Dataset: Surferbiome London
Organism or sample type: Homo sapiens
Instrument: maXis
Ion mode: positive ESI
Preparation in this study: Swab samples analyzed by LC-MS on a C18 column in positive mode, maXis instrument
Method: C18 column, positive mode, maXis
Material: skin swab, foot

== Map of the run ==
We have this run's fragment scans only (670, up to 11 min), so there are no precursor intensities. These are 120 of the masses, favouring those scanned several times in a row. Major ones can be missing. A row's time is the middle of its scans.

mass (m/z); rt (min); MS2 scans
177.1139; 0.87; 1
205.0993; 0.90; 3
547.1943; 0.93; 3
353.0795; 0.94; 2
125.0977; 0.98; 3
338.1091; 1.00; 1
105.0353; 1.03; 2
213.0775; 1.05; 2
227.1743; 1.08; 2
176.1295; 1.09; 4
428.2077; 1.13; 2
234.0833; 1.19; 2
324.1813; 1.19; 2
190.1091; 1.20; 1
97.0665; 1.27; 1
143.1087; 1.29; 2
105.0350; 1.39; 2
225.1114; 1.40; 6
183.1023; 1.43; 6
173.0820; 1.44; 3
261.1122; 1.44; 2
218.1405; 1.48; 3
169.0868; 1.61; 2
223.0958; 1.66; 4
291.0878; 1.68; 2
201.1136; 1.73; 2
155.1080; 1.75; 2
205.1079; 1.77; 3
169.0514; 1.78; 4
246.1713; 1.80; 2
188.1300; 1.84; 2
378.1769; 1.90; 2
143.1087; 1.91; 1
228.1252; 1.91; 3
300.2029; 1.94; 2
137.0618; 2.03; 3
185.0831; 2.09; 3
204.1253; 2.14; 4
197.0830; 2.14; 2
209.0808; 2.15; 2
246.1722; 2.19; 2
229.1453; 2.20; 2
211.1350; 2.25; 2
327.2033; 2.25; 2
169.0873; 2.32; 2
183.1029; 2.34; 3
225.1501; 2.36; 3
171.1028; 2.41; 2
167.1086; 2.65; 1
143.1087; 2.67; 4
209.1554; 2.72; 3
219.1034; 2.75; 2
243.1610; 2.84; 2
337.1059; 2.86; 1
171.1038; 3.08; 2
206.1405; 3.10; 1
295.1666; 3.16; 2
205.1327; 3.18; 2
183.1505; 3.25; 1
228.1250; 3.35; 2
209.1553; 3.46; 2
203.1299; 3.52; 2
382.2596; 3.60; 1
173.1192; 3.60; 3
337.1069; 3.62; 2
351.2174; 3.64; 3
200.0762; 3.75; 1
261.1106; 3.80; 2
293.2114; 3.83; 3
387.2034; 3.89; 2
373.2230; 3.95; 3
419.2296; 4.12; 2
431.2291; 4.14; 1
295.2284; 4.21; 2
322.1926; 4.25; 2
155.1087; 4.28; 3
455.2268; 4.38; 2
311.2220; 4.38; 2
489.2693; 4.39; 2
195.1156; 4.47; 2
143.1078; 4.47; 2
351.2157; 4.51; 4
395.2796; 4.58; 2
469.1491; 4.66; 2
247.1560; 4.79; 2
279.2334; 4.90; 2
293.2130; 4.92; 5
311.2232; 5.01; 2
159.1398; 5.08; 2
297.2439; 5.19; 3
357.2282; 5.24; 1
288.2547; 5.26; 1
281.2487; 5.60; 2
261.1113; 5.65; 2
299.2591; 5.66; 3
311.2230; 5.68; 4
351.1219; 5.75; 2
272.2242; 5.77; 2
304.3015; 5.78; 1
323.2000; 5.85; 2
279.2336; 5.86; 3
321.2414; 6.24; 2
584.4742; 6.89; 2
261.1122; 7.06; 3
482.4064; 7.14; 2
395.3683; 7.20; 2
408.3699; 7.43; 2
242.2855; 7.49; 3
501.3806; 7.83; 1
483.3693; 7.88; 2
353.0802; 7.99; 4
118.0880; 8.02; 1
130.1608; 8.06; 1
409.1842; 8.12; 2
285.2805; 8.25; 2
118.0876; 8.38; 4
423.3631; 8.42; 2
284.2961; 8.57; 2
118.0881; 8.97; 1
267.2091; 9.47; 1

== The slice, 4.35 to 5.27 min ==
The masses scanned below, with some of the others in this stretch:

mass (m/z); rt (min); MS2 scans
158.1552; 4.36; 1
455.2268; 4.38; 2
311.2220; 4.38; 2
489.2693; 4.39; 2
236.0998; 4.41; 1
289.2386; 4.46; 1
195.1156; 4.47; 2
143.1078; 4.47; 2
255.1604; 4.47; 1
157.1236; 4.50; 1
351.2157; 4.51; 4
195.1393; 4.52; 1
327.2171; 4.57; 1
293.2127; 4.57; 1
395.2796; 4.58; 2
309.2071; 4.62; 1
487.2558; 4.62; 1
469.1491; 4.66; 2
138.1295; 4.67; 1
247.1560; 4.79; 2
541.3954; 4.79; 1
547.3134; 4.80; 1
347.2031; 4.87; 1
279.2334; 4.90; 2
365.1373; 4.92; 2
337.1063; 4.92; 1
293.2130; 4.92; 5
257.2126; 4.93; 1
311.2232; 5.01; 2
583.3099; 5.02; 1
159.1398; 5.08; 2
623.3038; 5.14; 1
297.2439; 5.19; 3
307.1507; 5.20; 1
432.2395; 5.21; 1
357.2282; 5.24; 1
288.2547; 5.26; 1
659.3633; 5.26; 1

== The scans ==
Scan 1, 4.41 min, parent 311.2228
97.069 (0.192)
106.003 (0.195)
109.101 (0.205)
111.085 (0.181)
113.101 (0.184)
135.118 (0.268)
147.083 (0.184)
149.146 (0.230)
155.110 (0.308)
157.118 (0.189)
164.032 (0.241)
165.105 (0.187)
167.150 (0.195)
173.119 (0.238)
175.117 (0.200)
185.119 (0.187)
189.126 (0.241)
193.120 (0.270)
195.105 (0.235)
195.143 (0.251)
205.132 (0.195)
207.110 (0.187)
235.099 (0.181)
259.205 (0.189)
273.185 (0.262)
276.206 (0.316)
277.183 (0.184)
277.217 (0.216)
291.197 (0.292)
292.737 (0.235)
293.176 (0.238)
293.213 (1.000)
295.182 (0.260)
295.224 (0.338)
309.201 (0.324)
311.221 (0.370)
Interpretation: Ion formula C18H31O4+; adduct and structure open. This scan alone may not settle the call. Much of the strong signal is not assigned to this ion.

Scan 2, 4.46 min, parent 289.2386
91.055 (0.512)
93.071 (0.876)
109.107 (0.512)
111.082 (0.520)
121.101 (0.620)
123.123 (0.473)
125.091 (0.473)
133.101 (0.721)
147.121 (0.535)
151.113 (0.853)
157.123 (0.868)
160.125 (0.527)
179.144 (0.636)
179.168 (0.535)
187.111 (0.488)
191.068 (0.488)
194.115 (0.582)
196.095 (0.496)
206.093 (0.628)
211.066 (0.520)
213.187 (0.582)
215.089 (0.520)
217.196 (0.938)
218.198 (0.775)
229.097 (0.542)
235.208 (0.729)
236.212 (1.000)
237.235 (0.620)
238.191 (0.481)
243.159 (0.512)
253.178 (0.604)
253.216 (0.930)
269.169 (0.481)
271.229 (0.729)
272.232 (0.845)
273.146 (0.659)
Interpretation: Best ion formula, uncertain: C16H33O4+. Much of the strong signal is not assigned to this ion.

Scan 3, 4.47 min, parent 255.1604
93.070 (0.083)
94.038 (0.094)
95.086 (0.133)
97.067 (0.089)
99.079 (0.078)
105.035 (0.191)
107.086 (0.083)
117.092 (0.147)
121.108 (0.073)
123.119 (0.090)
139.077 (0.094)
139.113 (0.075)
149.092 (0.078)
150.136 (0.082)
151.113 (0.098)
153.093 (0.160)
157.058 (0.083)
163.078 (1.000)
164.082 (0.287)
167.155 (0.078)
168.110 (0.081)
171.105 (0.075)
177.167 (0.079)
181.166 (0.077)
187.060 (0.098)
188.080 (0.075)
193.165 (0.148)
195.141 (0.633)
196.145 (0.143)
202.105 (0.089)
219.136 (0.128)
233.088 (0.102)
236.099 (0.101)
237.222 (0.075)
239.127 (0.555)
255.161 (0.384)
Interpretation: Best ion formula, uncertain: C14H23O4+. This scan alone may not settle the call. Much of the strong signal is not assigned to this ion.

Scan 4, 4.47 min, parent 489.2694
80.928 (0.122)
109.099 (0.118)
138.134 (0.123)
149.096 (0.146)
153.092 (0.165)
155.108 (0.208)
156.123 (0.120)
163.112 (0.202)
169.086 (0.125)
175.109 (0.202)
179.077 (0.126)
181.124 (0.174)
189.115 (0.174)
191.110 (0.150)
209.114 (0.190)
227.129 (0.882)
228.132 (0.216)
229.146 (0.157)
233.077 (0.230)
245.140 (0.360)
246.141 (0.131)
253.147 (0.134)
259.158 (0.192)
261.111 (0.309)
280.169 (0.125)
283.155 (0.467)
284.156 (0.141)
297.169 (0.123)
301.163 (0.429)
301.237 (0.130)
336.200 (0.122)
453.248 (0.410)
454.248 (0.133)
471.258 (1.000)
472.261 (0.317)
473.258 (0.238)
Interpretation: Best ion formula, uncertain: C24H41O10+. This scan alone may not settle the call.

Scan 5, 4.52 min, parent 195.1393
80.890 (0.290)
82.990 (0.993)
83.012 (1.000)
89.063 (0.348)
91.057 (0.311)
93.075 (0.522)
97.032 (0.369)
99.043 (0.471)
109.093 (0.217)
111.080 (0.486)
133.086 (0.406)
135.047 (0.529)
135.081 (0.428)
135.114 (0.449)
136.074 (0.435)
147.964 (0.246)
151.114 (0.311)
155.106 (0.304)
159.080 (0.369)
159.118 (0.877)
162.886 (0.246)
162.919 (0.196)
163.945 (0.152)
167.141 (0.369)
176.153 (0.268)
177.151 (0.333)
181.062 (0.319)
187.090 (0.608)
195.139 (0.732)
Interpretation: Mass differences fit 2 H2O to 159.118. Low-mass fragments fit 111.080 C7H11O+.

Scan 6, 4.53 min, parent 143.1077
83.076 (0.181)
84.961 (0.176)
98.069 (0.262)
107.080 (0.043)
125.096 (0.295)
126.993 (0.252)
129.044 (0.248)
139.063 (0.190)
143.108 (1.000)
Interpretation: Mass differences fit H2O to 125.096. Low-mass fragments fit 125.096 C8H13O+.

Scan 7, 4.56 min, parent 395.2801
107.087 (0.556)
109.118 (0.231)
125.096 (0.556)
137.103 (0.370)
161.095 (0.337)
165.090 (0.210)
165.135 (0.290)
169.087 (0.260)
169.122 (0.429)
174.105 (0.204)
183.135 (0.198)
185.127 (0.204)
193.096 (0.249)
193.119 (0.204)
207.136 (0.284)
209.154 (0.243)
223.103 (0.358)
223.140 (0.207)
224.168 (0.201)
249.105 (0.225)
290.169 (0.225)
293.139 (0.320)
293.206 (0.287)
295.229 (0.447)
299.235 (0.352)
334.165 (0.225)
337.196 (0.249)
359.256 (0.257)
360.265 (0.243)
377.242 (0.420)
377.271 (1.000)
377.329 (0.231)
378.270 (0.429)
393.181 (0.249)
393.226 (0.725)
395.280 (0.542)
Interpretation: Best ion formula, uncertain: C23H39O5+. Much of the strong signal is not assigned to this ion.

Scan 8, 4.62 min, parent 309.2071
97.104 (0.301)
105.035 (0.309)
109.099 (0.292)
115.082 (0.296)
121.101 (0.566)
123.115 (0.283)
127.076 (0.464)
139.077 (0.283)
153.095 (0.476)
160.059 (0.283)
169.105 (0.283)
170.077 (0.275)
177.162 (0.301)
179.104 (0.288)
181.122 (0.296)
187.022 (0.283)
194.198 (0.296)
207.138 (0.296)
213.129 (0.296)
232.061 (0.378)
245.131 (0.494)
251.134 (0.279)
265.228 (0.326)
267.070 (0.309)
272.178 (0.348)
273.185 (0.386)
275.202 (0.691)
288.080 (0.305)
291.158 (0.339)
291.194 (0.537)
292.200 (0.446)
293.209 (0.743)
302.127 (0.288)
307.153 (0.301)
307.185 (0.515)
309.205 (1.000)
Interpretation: Best ion formula, uncertain: C18H29O4+. Much of the strong signal is not assigned to this ion.

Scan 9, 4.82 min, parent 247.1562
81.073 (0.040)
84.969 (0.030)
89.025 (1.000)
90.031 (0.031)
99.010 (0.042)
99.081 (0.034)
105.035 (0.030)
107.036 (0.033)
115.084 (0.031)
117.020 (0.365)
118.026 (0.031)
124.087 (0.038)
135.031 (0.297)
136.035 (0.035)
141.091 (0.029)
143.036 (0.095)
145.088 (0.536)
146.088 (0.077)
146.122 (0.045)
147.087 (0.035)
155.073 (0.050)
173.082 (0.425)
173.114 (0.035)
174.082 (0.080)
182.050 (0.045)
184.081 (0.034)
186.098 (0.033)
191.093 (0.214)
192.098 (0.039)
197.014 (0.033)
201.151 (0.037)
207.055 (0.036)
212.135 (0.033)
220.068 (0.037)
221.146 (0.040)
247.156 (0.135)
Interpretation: Mass differences fit C4H8 to 191.093. Candidate ion formulas, none certain: C13H19N4O+ 0.18.

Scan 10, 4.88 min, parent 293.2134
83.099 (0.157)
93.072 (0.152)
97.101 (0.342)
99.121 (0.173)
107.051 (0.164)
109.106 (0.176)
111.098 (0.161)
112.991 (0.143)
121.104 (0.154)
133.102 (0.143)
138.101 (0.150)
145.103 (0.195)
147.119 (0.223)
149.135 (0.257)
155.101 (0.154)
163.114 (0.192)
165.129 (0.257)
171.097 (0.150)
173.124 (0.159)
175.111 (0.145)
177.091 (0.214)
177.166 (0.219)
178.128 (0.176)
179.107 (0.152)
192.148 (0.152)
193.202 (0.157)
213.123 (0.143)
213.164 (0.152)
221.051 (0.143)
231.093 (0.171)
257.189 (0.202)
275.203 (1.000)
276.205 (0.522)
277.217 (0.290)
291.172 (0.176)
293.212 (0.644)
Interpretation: Low-mass fragments fit 133.102 C10H13+.

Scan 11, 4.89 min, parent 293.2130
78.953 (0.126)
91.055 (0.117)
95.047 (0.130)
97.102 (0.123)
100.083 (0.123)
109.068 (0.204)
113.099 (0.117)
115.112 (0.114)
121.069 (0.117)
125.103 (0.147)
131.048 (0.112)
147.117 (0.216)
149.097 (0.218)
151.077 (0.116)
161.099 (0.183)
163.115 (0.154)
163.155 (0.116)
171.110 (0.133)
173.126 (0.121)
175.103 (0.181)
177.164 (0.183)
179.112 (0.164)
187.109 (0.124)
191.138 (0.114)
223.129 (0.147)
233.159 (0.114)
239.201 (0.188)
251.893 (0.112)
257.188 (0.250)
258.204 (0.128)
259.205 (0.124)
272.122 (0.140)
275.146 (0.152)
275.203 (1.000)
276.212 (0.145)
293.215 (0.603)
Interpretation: Low-mass fragments fit 163.155 C6H19N4O+, 147.117 C11H15+, 115.112 C7H15O+, 91.055 C7H7+.

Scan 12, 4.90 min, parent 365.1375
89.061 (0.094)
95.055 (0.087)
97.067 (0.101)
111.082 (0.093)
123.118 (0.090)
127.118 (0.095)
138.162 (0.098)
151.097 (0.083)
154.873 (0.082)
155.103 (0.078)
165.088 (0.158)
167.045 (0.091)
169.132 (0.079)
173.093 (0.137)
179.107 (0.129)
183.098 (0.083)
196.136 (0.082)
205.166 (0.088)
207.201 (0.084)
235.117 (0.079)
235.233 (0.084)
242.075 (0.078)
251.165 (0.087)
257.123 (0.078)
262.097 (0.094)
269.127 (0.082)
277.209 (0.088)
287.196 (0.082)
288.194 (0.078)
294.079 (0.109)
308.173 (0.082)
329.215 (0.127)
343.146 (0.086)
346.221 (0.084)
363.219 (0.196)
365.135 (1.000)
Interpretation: Best ion formula, uncertain: C20H22NaO5+. Another ion of the same compound would help confirm this.

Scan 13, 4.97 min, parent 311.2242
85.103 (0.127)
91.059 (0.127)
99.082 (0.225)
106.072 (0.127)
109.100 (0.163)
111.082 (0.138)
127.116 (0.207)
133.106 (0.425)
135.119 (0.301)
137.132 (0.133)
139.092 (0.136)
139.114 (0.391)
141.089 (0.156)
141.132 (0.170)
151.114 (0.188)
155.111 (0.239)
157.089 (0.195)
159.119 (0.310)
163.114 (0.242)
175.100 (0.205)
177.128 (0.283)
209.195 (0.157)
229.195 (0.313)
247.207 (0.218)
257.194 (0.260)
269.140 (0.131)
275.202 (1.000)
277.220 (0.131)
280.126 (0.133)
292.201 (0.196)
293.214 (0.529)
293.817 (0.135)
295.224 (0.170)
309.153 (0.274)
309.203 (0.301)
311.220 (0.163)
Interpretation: Best ion formula, uncertain: C18H31O4+. This scan alone may not settle the call. Much of the strong signal is not assigned to this ion.

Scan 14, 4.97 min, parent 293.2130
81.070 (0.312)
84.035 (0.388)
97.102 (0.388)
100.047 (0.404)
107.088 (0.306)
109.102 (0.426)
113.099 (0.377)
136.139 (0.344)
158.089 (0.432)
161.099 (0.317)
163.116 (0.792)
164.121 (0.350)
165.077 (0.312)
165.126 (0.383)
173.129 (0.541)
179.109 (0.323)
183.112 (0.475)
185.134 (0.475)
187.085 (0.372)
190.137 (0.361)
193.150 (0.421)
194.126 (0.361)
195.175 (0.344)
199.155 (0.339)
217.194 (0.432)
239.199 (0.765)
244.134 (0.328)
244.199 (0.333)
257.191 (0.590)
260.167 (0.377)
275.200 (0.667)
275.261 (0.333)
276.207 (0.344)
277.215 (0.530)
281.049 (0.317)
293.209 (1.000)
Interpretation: Best ion formula, uncertain: C18H29O3+. This scan alone may not settle the call. Much of the strong signal is not assigned to this ion.

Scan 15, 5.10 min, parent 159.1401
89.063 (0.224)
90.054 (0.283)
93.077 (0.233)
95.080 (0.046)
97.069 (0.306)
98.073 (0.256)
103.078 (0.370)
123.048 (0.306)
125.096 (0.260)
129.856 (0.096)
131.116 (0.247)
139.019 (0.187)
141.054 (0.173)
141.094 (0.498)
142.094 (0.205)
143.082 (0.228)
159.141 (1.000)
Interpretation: Unassigned.

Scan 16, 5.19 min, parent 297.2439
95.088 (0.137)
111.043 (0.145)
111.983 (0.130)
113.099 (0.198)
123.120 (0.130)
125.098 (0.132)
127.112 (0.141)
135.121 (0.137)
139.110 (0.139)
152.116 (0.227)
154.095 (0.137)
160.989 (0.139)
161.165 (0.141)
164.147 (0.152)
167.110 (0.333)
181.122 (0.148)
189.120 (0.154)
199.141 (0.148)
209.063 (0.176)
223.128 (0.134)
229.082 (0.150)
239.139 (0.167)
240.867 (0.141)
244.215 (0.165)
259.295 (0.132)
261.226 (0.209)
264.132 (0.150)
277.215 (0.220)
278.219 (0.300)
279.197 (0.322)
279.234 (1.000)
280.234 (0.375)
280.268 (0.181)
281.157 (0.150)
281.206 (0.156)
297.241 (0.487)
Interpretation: Best ion formula, uncertain: C18H33O3+. Much of the strong signal is not assigned to this ion.

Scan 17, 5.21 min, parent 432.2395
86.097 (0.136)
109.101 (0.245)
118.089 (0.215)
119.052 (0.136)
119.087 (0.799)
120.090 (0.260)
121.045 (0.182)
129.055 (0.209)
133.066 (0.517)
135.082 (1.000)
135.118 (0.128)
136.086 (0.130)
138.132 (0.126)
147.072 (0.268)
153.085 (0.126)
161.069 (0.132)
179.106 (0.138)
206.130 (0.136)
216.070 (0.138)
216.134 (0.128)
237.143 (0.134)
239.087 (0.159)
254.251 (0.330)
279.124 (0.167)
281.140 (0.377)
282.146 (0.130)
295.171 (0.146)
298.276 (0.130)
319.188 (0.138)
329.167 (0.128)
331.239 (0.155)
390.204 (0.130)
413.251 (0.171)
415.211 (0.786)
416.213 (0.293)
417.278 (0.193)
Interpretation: Best ion formula, uncertain: C24H34NO6+. Much of the strong signal is not assigned to this ion.

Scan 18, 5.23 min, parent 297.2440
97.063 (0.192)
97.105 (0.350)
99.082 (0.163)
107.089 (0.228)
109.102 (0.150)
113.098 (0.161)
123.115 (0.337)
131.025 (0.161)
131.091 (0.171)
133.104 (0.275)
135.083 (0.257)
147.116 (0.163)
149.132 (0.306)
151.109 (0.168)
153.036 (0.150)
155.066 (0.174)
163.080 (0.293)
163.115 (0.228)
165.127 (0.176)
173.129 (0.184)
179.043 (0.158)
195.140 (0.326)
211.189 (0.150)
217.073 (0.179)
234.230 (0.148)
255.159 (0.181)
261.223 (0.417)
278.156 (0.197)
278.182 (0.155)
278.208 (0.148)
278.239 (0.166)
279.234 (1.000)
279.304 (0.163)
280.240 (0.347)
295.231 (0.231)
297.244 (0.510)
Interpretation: Low-mass fragments fit 165.127 C11H17O+, 149.132 C11H17+.

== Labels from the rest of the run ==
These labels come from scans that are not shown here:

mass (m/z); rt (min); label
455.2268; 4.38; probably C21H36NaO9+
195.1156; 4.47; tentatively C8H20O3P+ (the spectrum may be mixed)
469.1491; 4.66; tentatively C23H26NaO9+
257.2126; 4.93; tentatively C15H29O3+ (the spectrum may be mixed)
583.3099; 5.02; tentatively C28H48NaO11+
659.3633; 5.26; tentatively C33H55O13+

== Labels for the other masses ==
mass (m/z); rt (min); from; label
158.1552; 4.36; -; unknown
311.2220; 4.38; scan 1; probably C18H31O4+ (the spectrum may be mixed)
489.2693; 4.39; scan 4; tentatively C24H41O10+
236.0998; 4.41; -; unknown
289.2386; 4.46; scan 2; tentatively C16H33O4+ (the spectrum may be mixed)
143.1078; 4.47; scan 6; unknown
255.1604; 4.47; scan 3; tentatively C14H23O4+ (the spectrum may be mixed)
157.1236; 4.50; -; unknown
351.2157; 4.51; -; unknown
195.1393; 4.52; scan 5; unknown
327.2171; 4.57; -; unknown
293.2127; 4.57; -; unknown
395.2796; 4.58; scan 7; tentatively C23H39O5+ (the spectrum may be mixed)
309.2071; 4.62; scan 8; tentatively C18H29O4+ (the spectrum may be mixed)
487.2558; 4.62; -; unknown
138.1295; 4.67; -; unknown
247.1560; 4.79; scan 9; unknown
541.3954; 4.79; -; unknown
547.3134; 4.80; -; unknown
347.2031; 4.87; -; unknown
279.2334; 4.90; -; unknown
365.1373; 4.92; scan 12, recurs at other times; tentatively C20H22NaO5+ (perhaps background, or a peak's tail)
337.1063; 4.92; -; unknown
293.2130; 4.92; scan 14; tentatively C18H29O3+ (the spectrum may be mixed)
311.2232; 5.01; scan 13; tentatively C18H31O4+ (the spectrum may be mixed)
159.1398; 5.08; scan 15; unknown
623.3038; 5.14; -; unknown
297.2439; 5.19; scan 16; tentatively C18H33O3+ (the spectrum may be mixed)
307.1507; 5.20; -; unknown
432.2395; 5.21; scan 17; tentatively C24H34NO6+ (the spectrum may be mixed)
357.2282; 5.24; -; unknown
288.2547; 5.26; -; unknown